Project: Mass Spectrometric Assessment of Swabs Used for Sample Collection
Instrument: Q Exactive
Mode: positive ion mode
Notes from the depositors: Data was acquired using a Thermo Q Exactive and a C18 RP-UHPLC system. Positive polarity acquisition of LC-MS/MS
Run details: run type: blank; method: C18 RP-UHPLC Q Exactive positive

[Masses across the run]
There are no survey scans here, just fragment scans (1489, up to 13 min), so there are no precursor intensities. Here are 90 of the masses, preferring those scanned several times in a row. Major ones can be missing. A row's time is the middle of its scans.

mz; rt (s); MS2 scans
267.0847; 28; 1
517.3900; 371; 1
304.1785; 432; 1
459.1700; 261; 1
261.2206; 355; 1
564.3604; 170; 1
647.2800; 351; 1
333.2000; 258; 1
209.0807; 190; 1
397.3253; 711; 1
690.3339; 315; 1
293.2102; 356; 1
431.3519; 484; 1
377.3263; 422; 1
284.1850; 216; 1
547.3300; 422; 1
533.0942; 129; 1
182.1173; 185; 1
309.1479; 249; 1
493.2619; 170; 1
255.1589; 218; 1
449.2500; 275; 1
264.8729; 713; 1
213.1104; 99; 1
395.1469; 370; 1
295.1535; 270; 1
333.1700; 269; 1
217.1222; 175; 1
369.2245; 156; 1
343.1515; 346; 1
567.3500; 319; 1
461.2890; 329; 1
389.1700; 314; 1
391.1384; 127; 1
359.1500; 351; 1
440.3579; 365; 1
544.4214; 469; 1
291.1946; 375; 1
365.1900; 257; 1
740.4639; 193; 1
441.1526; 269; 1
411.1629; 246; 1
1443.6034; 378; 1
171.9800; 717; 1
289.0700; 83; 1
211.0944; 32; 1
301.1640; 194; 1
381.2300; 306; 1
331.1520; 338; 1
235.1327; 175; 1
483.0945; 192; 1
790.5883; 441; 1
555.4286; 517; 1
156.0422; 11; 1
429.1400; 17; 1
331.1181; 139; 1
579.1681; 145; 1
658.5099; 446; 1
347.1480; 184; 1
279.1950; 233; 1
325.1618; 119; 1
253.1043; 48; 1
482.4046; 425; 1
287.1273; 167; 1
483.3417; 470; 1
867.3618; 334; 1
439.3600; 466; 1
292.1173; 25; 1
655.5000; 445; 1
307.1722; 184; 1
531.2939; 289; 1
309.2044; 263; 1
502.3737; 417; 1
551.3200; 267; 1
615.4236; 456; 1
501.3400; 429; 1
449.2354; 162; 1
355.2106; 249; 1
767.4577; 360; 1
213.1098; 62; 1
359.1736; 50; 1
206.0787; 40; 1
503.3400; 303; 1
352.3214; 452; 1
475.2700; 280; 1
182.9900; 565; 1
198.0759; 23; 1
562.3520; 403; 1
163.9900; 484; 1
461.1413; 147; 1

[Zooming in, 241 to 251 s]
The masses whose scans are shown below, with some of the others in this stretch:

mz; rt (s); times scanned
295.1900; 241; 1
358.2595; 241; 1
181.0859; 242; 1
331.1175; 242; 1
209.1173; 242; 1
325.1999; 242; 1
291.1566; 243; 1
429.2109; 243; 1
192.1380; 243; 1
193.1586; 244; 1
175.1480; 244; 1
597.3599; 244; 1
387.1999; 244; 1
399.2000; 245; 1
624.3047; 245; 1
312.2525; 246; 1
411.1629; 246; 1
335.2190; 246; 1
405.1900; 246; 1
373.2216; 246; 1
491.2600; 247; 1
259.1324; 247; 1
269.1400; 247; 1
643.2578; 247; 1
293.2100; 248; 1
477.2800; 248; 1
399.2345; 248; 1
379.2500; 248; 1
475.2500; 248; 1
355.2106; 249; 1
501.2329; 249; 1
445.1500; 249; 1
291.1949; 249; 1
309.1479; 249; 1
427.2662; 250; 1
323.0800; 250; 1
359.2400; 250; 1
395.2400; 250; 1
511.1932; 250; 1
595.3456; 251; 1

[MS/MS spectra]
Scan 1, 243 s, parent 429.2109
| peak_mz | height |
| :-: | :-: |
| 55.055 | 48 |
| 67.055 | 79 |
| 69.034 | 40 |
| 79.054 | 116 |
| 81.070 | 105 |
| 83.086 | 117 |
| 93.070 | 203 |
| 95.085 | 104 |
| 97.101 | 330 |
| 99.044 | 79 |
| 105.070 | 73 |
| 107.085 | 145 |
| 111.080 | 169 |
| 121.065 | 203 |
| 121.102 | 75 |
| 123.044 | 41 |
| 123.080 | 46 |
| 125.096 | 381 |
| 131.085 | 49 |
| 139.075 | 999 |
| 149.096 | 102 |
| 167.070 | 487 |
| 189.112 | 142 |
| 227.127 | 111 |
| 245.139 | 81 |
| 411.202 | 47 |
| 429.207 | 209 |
The ion is C21H33O9+.
Annotated peaks: 55.055: C4H7+ | 67.055: C5H7+ | 69.034: C4H5O+ | 79.054: C6H7+ | 81.070: C6H9+ | 83.086: C6H11+ | 93.070: C7H9+ | 95.085: C7H11+ | 97.101: C7H13+ | 99.044: C5H7O2+ | 105.070: C8H9+ | 107.085: C8H11+ | 111.080: C7H11O+ | 121.065: C8H9O+ | 121.102: C9H13+ | 123.044: C7H7O2+ | 123.080: C8H11O+ | 125.096: C8H13O+ | 131.085: C10H11+ | 139.075: C8H11O2+ | 149.096: C10H13O+ | 167.070: C9H11O3+ | 189.112: C9H17O4+ | 227.127: C12H19O4+ | 245.139: C12H21O5+ | 411.202: C21H31O8+ (loss of H2O) | 429.207: precursor

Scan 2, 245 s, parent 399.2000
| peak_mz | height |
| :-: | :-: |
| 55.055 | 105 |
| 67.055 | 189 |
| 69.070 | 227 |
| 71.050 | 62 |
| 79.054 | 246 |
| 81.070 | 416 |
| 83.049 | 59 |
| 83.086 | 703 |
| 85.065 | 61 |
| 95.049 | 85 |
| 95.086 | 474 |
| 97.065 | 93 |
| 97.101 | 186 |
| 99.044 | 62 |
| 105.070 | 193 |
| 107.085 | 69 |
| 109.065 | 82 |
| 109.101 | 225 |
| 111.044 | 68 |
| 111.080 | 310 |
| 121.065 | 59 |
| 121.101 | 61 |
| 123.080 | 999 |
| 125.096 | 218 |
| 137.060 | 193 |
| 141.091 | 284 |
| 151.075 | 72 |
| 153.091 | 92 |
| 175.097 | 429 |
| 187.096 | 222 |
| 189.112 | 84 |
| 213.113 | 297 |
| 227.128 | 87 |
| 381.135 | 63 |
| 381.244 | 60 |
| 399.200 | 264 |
Ion formula probably C20H31O8+.
Annotated peaks: 55.055: C4H7+ | 67.055: C5H7+ | 69.070: C5H9+ | 71.050: C4H7O+ | 79.054: C6H7+ | 81.070: C6H9+ | 83.049: C5H7O+ | 83.086: C6H11+ | 85.065: C5H9O+ | 95.049: C6H7O+ | 95.086: C7H11+ | 97.065: C6H9O+ | 97.101: C7H13+ | 99.044: C5H7O2+ | 105.070: C8H9+ | 107.085: C8H11+ | 109.065: C7H9O+ | 109.101: C8H13+ | 111.044: C6H7O2+ | 111.080: C7H11O+ | 121.065: C8H9O+ | 121.101: C9H13+ | 123.080: C8H11O+ | 125.096: C8H13O+ | 137.060: C8H9O2+ | 141.091: C8H13O2+ | 151.075: C9H11O2+ | 153.091: C9H13O2+ | 175.097: C8H15O4+ | 187.096: C9H15O4+ | 189.112: C9H17O4+ | 213.113: C11H17O4+ | 227.128: C12H19O4+ | 399.200: precursor

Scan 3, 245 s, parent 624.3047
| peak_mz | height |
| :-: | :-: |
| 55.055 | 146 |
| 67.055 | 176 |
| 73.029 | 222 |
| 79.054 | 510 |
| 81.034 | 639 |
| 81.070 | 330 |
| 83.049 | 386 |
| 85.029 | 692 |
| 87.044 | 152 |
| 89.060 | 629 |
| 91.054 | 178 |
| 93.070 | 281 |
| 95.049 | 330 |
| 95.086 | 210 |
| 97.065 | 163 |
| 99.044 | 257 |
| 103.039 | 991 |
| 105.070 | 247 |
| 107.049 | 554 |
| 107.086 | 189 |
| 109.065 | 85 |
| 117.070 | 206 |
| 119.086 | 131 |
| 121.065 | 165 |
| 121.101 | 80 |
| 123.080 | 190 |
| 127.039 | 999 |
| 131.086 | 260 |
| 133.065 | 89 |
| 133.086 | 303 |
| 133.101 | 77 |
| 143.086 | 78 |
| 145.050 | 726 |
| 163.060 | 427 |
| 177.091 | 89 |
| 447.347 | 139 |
Fragments with one fitting formula: 143.086 C11H11+, 133.101 C10H13+, 133.086 C6H13O3+, 131.086 C10H11+, 121.101 C9H13+, 121.065 C8H9O+, 119.086 C9H11+, 117.070 C9H9+, 109.065 C7H9O+, 107.086 C8H11+, 105.070 C8H9+, 103.039 C4H7O3+, 99.044 C5H7O2+, 95.086 C7H11+, 95.049 C6H7O+, 93.070 C7H9+, 91.054 C7H7+, 89.060 C4H9O2+, 87.044 C4H7O2+, 85.029 C4H5O2+, 83.049 C5H7O+, 81.070 C6H9+, 81.034 C5H5O+, 79.054 C6H7+, 73.029 C3H5O2+, 67.055 C5H7+, 55.055 C4H7+.

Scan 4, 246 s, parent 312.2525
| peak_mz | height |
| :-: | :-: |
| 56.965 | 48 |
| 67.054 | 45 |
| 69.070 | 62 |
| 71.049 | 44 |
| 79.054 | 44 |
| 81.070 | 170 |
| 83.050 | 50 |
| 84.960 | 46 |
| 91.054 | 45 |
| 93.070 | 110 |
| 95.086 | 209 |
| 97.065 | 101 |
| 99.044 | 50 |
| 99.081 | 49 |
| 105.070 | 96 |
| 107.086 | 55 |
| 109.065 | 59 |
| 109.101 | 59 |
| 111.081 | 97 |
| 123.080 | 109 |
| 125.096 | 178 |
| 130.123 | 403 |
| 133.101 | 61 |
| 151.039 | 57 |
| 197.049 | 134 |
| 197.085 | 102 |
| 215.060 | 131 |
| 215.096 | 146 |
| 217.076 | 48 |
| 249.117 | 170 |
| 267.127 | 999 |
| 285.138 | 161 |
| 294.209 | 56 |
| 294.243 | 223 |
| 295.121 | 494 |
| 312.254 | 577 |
The ion is C18H34NO3+. This ion alone may not settle the call. Some main peaks are unassigned, so the spectrum may be mixed.

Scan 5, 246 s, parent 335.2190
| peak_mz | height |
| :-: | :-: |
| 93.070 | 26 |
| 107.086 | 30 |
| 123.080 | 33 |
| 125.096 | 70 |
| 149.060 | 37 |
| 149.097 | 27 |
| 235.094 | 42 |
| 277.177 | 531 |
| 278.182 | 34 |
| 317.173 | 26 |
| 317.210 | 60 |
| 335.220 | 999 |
Ion formula probably C18H32NaO4+. This ion alone may not settle the call.
Annotated peaks: 93.070: C7H9+ | 107.086: C8H11+ | 123.080: C8H11O+ | 125.096: C8H13O+ | 149.060: C9H9O2+ | 149.097: C10H13O+ | 235.094: C11H16NaO4+ | 277.177: C15H26NaO3+ (loss of C3H6O) | 317.210: C18H30NaO3+ (loss of H2O) | 335.220: precursor

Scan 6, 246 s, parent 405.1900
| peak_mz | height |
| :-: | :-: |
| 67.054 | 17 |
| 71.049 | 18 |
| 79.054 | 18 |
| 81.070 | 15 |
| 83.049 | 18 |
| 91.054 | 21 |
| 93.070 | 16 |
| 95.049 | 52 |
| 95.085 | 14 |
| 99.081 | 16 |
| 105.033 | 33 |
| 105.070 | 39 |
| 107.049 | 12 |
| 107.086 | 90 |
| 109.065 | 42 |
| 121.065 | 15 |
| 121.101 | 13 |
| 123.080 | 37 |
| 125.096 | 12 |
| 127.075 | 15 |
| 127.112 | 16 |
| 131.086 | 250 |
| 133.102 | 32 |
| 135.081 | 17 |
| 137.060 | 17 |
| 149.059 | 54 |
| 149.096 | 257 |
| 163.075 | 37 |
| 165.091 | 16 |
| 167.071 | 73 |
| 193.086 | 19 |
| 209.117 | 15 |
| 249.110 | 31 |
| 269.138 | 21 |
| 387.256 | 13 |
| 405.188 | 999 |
Ion C20H30NaO7+, likely [M+Na]+ of C20H30O7; structure open. This scan alone may not settle the call.
Annotated peaks: 67.054: C5H7+ | 71.049: C4H7O+ | 79.054: C6H7+ | 81.070: C6H9+ | 83.049: C5H7O+ | 91.054: C7H7+ | 93.070: C7H9+ | 95.049: C6H7O+ | 95.085: C7H11+ | 99.081: C6H11O+ | 105.033: C7H5O+ | 105.070: C8H9+ | 107.049: C7H7O+ | 107.086: C8H11+ | 109.065: C7H9O+ | 121.065: C8H9O+ | 121.101: C9H13+ | 123.080: C8H11O+ | 125.096: C8H13O+ | 127.075: C7H11O2+ | 127.112: C8H15O+ | 131.086: C10H11+ | 133.102: C10H13+ | 135.081: C9H11O+ | 137.060: C8H9O2+ | 149.096: C10H13O+ | 163.075: C10H11O2+ | 165.091: C10H13O2+ | 167.071: C9H11O3+ | 193.086: C11H13O3+ | 209.117: C12H17O3+ | 249.110: C12H18NaO4+ | 269.138: C14H21O5+ | 405.188: precursor
Candidates for C20H30O7 [M+Na]+, with the chance of each: Botcinin I, CCCCC(=O)C=CC(=O)OC1C(C)OC2(C)C(O)C(C)C(=O)OC2C1C (17%) | not listed (83%)

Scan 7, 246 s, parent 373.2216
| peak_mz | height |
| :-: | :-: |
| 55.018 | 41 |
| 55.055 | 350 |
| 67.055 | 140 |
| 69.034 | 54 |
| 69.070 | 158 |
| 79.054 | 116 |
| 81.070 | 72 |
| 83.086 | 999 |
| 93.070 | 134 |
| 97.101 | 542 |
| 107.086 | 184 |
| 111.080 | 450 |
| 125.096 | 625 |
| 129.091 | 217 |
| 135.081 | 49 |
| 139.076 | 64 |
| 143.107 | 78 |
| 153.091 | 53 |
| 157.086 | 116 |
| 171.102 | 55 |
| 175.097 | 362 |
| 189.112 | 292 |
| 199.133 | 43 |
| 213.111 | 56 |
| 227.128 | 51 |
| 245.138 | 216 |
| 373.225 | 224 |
Ion formula probably C19H33O7+.
Annotated peaks: 55.018: C3H3O+ | 55.055: C4H7+ | 67.055: C5H7+ | 69.034: C4H5O+ | 69.070: C5H9+ | 79.054: C6H7+ | 81.070: C6H9+ | 83.086: C6H11+ | 93.070: C7H9+ | 97.101: C7H13+ | 107.086: C8H11+ | 111.080: C7H11O+ | 125.096: C8H13O+ | 129.091: C7H13O2+ | 135.081: C9H11O+ | 139.076: C8H11O2+ | 143.107: C8H15O2+ | 153.091: C9H13O2+ | 157.086: C8H13O3+ | 171.102: C9H15O3+ | 175.097: C8H15O4+ | 189.112: C9H17O4+ | 199.133: C11H19O3+ | 213.111: C11H17O4+ | 227.128: C12H19O4+ | 245.138: C12H21O5+ | 373.225: precursor

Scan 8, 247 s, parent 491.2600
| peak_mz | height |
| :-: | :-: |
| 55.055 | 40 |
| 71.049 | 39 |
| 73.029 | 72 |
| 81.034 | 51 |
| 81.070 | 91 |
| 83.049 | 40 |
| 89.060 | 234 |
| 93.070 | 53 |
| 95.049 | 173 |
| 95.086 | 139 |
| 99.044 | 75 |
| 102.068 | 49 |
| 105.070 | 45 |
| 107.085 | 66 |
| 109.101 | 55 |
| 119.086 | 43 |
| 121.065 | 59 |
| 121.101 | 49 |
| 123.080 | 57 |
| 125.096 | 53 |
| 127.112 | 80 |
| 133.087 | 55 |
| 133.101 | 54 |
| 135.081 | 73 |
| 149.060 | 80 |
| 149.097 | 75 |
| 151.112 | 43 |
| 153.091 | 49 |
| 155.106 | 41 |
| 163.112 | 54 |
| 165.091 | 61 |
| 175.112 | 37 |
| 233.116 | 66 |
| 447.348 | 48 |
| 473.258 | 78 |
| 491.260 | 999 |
Fragments with one fitting formula: 151.112 C10H15O+, 149.097 C10H13O+, 135.081 C9H11O+, 133.101 C10H13+, 133.087 C6H13O3+, 125.096 C8H13O+, 121.101 C9H13+, 121.065 C8H9O+, 119.086 C9H11+, 109.101 C8H13+, 107.085 C8H11+, 105.070 C8H9+, 99.044 C5H7O2+, 95.086 C7H11+, 95.049 C6H7O+, 93.070 C7H9+, 89.060 C4H9O2+, 81.070 C6H9+, 81.034 C5H5O+, 73.029 C3H5O2+, 71.049 C4H7O+, 55.055 C4H7+. Tentative formulas, best first: C22H39N2O10+, score 0.33.

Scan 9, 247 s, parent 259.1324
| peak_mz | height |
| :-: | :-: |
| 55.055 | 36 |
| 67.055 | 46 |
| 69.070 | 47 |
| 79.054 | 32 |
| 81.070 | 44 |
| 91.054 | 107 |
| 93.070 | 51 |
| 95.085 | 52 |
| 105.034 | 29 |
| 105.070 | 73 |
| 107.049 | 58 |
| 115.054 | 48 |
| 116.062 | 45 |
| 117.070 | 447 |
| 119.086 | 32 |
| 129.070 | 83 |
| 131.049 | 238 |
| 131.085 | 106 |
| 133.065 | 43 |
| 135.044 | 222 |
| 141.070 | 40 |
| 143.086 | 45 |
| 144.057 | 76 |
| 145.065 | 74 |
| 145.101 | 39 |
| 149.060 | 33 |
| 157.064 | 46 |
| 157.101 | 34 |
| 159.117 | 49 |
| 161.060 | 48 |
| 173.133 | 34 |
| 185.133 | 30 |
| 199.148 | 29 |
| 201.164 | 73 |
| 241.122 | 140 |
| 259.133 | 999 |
The ion is C16H19O3+.
Annotated peaks: 55.055: C4H7+ | 67.055: C5H7+ | 69.070: C5H9+ | 79.054: C6H7+ | 81.070: C6H9+ | 91.054: C7H7+ | 93.070: C7H9+ | 95.085: C7H11+ | 105.034: C7H5O+ | 105.070: C8H9+ | 107.049: C7H7O+ | 115.054: C9H7+ | 116.062: C9H8+• | 117.070: C9H9+ | 119.086: C9H11+ | 129.070: C10H9+ | 131.049: C9H7O+ | 131.085: C10H11+ | 133.065: C9H9O+ | 135.044: C8H7O2+ | 141.070: C11H9+ | 143.086: C11H11+ | 144.057: C10H8O+• | 145.065: C10H9O+ | 145.101: C11H13+ | 149.060: C9H9O2+ | 157.064: C11H9O+ | 157.101: C12H13+ | 159.117: C12H15+ | 161.060: C10H9O2+ (loss of C6H10O) | 173.133: C13H17+ (loss of C3H2O3) | 185.133: C14H17+ (loss of C2H2O3) | 241.122: C16H17O2+ (loss of H2O) | 259.133: precursor

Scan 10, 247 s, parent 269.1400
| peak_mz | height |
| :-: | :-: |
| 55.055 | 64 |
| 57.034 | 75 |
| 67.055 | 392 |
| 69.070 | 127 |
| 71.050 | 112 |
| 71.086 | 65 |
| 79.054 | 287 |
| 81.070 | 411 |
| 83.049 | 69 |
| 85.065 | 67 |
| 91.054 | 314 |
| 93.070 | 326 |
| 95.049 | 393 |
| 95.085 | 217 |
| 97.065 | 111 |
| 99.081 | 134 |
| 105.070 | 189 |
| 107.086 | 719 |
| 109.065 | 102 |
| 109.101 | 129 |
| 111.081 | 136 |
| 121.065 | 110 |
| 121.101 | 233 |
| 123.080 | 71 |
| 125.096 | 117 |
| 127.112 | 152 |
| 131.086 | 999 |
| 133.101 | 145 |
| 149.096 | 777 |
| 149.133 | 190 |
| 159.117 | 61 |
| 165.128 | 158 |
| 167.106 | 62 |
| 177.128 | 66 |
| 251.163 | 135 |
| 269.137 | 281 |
Ion C14H21O5+, likely [M+H]+ of C14H20O5; structure open.
Annotated peaks: 55.055: C4H7+ | 57.034: C3H5O+ | 67.055: C5H7+ | 69.070: C5H9+ | 71.050: C4H7O+ | 71.086: C5H11+ | 79.054: C6H7+ | 81.070: C6H9+ | 83.049: C5H7O+ | 85.065: C5H9O+ | 91.054: C7H7+ | 93.070: C7H9+ | 95.049: C6H7O+ | 95.085: C7H11+ | 97.065: C6H9O+ | 99.081: C6H11O+ | 105.070: C8H9+ | 107.086: C8H11+ | 109.065: C7H9O+ | 109.101: C8H13+ | 111.081: C7H11O+ | 121.065: C8H9O+ | 121.101: C9H13+ | 123.080: C8H11O+ | 125.096: C8H13O+ | 127.112: C8H15O+ | 131.086: C10H11+ | 133.101: C10H13+ | 149.096: C10H13O+ | 149.133: C11H17+ | 159.117: C12H15+ | 165.128: C11H17O+ | 167.106: C10H15O2+ | 177.128: C12H17O+ (loss of C2H4O4) | 269.137: precursor

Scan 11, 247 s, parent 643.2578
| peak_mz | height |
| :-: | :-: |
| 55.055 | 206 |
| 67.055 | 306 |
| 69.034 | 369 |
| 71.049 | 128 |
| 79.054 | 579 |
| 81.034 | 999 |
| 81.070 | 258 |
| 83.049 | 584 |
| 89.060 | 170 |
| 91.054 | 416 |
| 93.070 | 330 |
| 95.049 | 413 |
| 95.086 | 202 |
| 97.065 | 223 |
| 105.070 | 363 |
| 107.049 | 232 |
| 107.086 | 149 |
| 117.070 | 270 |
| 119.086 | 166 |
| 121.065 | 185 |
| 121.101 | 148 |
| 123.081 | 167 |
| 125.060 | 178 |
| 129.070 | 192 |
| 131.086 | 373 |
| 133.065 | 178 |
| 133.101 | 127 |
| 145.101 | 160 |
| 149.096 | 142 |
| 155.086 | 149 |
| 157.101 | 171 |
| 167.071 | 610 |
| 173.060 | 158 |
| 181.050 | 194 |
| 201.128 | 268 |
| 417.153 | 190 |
Tentative formulas, best first: C30H43O15+, score 0.75; C25H43N2O17+, score 0.09. Top candidate: [M+H]+ of C30H42O15. Under C30H43O15+: peaks explained: 417.153 C22H25O8+, 201.128 C14H17O+, 181.050 C9H9O4+, 173.060 C11H9O2+, 167.071 C9H11O3+, 157.101 C12H13+, 155.086 C12H11+, 149.096 C10H13O+, 145.101 C11H13+, 133.101 C10H13+, 133.065 C9H9O+, 131.086 C10H11+, 129.070 C10H9+, 125.060 C7H9O2+, 123.081 C8H11O+, 121.101 C9H13+, 121.065 C8H9O+, 119.086 C9H11+, 117.070 C9H9+, 107.086 C8H11+, 107.049 C7H7O+, 105.070 C8H9+, 97.065 C6H9O+, 95.086 C7H11+, 95.049 C6H7O+, 93.070 C7H9+, 91.054 C7H7+, 89.060 C4H9O2+, 83.049 C5H7O+, 81.070 C6H9+, 81.034 C5H5O+, 79.054 C6H7+, 71.049 C4H7O+, 69.034 C4H5O+, 67.055 C5H7+, 55.055 C4H7+.

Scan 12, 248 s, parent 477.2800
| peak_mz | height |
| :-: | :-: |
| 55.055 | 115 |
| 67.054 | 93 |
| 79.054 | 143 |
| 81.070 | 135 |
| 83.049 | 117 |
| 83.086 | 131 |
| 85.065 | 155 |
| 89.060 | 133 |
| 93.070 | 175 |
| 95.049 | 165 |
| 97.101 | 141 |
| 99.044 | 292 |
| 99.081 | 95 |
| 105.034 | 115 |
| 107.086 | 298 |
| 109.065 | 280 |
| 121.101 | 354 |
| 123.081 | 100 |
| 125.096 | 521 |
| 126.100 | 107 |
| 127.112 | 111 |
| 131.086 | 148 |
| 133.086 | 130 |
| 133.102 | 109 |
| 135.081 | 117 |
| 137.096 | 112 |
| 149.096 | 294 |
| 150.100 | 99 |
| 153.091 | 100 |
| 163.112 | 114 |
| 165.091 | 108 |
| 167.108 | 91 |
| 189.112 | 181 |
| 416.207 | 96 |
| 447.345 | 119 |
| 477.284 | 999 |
Ion formula probably C22H41N2O9+.
Annotated peaks: 55.055: C4H7+ | 67.054: C5H7+ | 79.054: C6H7+ | 81.070: C6H9+ | 83.049: C5H7O+ | 83.086: C6H11+ | 85.065: C5H9O+ | 89.060: C4H9O2+ | 93.070: C7H9+ | 95.049: C6H7O+ | 97.101: C7H13+ | 99.044: C5H7O2+ | 99.081: C6H11O+ | 105.034: C7H5O+ | 107.086: C8H11+ | 109.065: C7H9O+ | 121.101: C9H13+ | 123.081: C8H11O+ | 125.096: C8H13O+ | 127.112: C8H15O+ | 131.086: C10H11+ | 133.086: C6H13O3+ | 133.102: C10H13+ | 135.081: C9H11O+ | 137.096: C9H13O+ | 149.096: C10H13O+ | 153.091: C9H13O2+ | 163.112: C11H15O+ | 165.091: C10H13O2+ | 167.108: C10H15O2+ | 189.112: C9H17O4+ | 477.284: precursor
Candidates for C22H37NO9 [M+NH4]+, with the chance of each: theopederin E, C=C1CC(OC)(C(O)C(=O)NC2OCOC3C2OC(CO)C(C)(C)C3OC)OC(C)C1C (20%) | not listed (80%)

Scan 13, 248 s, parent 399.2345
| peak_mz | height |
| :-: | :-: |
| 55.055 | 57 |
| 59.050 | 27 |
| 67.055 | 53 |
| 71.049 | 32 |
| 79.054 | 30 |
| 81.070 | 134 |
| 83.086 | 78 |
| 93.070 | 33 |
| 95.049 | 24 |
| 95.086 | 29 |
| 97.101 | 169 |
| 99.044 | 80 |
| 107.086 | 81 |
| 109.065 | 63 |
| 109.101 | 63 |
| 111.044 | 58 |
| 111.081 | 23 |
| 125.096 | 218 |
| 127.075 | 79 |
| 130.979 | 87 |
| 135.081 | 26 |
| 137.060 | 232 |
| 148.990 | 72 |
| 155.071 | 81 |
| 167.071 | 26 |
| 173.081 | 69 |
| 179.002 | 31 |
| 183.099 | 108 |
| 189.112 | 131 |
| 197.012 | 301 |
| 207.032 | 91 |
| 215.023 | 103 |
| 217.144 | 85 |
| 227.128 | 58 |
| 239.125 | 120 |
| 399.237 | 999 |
Ion formula probably C19H36NaO7+.
Annotated peaks: 55.055: C4H7+ | 59.050: C3H7O+ | 67.055: C5H7+ | 71.049: C4H7O+ | 79.054: C6H7+ | 81.070: C6H9+ | 83.086: C6H11+ | 93.070: C7H9+ | 95.049: C6H7O+ | 95.086: C7H11+ | 97.101: C7H13+ | 99.044: C5H7O2+ | 107.086: C8H11+ | 109.065: C7H9O+ | 109.101: C8H13+ | 111.044: C6H7O2+ | 111.081: C7H11O+ | 125.096: C8H13O+ | 127.075: C7H11O2+ | 135.081: C9H11O+ | 137.060: C8H9O2+ | 155.071: C8H11O3+ | 167.071: C9H11O3+ | 173.081: C8H13O4+ | 183.099: C8H16NaO3+ | 189.112: C9H17O4+ | 217.144: C11H21O4+ | 227.128: C12H19O4+ | 239.125: C11H20NaO4+ | 399.237: precursor

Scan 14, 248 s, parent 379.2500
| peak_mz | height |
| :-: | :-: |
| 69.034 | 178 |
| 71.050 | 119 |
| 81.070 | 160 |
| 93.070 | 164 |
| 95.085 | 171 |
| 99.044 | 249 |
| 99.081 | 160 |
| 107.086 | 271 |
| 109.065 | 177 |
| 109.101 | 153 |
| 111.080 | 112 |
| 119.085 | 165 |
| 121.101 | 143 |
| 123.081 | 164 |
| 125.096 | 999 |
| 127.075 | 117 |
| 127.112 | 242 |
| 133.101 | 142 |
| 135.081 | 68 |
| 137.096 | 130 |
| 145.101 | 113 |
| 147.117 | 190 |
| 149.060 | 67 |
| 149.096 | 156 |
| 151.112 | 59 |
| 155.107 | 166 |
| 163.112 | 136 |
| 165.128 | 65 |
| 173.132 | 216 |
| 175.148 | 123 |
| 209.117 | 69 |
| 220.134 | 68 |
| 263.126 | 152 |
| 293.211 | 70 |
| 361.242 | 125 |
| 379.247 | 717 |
Ion C22H35O5+, likely [M+H]+ of C22H34O5; structure open.
Annotated peaks: 69.034: C4H5O+ | 71.050: C4H7O+ | 81.070: C6H9+ | 93.070: C7H9+ | 95.085: C7H11+ | 99.044: C5H7O2+ | 99.081: C6H11O+ | 107.086: C8H11+ | 109.065: C7H9O+ | 109.101: C8H13+ | 111.080: C7H11O+ | 119.085: C9H11+ | 121.101: C9H13+ | 123.081: C8H11O+ | 125.096: C8H13O+ | 127.075: C7H11O2+ | 127.112: C8H15O+ | 133.101: C10H13+ | 135.081: C9H11O+ | 137.096: C9H13O+ | 145.101: C11H13+ | 147.117: C11H15+ | 149.060: C9H9O2+ | 149.096: C10H13O+ | 151.112: C10H15O+ | 155.107: C9H15O2+ | 163.112: C11H15O+ | 165.128: C11H17O+ | 173.132: C13H17+ | 175.148: C13H19+ | 209.117: C12H17O3+ | 293.211: C18H29O3+ (loss of C4H6O2) | 379.247: precursor

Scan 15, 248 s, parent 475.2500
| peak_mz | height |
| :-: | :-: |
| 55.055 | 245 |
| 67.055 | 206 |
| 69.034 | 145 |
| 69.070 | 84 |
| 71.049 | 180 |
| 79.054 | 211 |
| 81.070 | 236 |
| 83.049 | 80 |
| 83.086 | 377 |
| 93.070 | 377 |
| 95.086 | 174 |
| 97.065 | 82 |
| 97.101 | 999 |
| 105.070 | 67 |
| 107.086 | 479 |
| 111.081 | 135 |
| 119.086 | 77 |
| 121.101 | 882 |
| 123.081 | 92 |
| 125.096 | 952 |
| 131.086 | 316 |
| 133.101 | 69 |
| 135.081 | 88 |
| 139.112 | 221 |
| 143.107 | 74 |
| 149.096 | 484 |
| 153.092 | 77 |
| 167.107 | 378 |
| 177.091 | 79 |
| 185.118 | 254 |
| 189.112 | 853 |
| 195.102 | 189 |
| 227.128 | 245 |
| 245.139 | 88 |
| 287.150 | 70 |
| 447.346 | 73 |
Fragments with one fitting formula: 153.092 C9H13O2+, 143.107 C8H15O2+, 139.112 C9H15O+, 135.081 C9H11O+, 133.101 C10H13+, 131.086 C10H11+, 125.096 C8H13O+, 123.081 C8H11O+, 121.101 C9H13+, 119.086 C9H11+, 111.081 C7H11O+, 107.086 C8H11+, 105.070 C8H9+, 97.101 C7H13+, 95.086 C7H11+, 93.070 C7H9+, 83.086 C6H11+, 83.049 C5H7O+, 81.070 C6H9+, 79.054 C6H7+, 71.049 C4H7O+, 69.070 C5H9+, 69.034 C4H5O+, 67.055 C5H7+, 55.055 C4H7+. Tentative formulas, best first: C30H35O5+, score 0.14; C27H39O5S+, score 0.09.

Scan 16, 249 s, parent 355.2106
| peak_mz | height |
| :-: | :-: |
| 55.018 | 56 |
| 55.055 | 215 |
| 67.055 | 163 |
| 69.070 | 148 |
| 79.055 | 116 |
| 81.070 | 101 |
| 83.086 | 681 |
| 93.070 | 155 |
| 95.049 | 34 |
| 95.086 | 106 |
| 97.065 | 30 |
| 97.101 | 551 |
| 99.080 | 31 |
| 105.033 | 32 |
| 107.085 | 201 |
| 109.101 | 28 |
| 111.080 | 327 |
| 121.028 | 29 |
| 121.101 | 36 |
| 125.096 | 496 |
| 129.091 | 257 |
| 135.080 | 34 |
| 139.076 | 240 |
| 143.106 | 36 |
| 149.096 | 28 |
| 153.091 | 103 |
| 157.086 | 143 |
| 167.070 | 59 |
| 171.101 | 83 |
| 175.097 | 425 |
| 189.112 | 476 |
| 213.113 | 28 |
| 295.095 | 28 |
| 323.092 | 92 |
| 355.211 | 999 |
Ion formula probably C19H31O6+.
Annotated peaks: 55.018: C3H3O+ | 55.055: C4H7+ | 67.055: C5H7+ | 69.070: C5H9+ | 79.055: C6H7+ | 81.070: C6H9+ | 83.086: C6H11+ | 93.070: C7H9+ | 95.049: C6H7O+ | 95.086: C7H11+ | 97.065: C6H9O+ | 97.101: C7H13+ | 99.080: C6H11O+ | 105.033: C7H5O+ | 107.085: C8H11+ | 109.101: C8H13+ | 111.080: C7H11O+ | 121.028: C7H5O2+ | 121.101: C9H13+ | 125.096: C8H13O+ | 129.091: C7H13O2+ | 135.080: C9H11O+ | 139.076: C8H11O2+ | 143.106: C8H15O2+ | 149.096: C10H13O+ | 153.091: C9H13O2+ | 157.086: C8H13O3+ | 167.070: C9H11O3+ | 171.101: C9H15O3+ | 175.097: C8H15O4+ | 189.112: C9H17O4+ | 213.113: C11H17O4+ | 355.211: precursor

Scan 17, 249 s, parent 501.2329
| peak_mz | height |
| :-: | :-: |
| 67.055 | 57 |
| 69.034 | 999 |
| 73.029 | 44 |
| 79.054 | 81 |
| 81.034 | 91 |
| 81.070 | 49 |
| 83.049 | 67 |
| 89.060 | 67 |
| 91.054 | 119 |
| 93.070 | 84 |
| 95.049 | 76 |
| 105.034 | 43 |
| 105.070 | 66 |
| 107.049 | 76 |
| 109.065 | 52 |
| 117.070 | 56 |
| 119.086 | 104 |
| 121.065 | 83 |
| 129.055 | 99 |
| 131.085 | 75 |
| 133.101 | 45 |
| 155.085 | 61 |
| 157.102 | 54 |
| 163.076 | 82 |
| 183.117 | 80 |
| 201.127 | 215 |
Tentative formulas, best first: C24H37O11+, score 0.85. Under C24H37O11+: fragments: 201.127 C14H17O+, 183.117 C14H15+, 163.076 C10H11O2+, 157.102 C12H13+, 155.085 C12H11+, 133.101 C10H13+, 131.085 C10H11+, 129.055 C6H9O3+, 121.065 C8H9O+, 119.086 C9H11+, 117.070 C9H9+, 109.065 C7H9O+, 107.049 C7H7O+, 105.070 C8H9+, 105.034 C7H5O+, 95.049 C6H7O+, 93.070 C7H9+, 91.054 C7H7+, 89.060 C4H9O2+, 83.049 C5H7O+, 81.070 C6H9+, 81.034 C5H5O+, 79.054 C6H7+, 73.029 C3H5O2+, 69.034 C4H5O+, 67.055 C5H7+.

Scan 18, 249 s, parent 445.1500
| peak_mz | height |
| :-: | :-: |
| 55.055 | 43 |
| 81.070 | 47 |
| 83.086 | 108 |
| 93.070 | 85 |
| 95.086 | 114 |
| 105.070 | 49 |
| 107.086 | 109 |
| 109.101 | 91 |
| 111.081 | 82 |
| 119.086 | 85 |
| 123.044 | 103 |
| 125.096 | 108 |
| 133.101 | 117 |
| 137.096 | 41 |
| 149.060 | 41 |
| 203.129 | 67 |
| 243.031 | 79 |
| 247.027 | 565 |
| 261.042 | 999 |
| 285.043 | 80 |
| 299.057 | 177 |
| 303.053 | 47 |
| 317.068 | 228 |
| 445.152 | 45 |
Fragments with one fitting formula: 133.101 C10H13+, 119.086 C9H11+, 111.081 C7H11O+, 109.101 C8H13+, 107.086 C8H11+, 95.086 C7H11+, 93.070 C7H9+, 83.086 C6H11+. Tentative formulas, best first: C24H21N4O5+, score 0.23.

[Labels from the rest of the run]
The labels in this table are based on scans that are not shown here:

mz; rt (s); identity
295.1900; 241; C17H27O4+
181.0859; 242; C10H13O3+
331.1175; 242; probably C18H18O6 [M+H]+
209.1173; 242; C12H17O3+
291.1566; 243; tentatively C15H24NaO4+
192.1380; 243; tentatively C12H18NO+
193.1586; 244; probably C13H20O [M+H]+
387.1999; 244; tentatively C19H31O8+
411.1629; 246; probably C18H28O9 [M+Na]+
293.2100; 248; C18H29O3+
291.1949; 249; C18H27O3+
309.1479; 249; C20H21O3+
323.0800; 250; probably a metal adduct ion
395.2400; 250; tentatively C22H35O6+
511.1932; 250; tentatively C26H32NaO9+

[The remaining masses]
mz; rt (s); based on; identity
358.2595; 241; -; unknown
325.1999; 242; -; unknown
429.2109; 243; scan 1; C21H33O9+
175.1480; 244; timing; probably [M+H-H2O]+ of the molecule that gives 193.1586 (C13H20O)
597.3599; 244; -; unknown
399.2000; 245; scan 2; tentatively C20H31O8+
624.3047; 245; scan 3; unknown
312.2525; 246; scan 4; probably C18H34NO3+ (the spectrum may be mixed)
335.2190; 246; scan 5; tentatively C18H32NaO4+
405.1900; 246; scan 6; probably C20H30O7 [M+Na]+
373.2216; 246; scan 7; tentatively C19H33O7+
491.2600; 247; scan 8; unknown
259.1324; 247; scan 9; C16H19O3+
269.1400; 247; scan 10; probably C14H20O5 [M+H]+
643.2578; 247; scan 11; unknown
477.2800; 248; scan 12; tentatively C22H41N2O9+
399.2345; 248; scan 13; tentatively C19H36NaO7+
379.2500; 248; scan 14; probably C22H34O5 [M+H]+
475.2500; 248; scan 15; unknown
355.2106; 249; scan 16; tentatively C19H31O6+
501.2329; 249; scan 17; unknown
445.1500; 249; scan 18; unknown
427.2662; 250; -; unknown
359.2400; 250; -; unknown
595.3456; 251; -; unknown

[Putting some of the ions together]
- At 244 s, 2 masses probably come from one molecule, C13H20O: 193.1586 [M+H]+ and 175.1480 [M+H-H2O]+.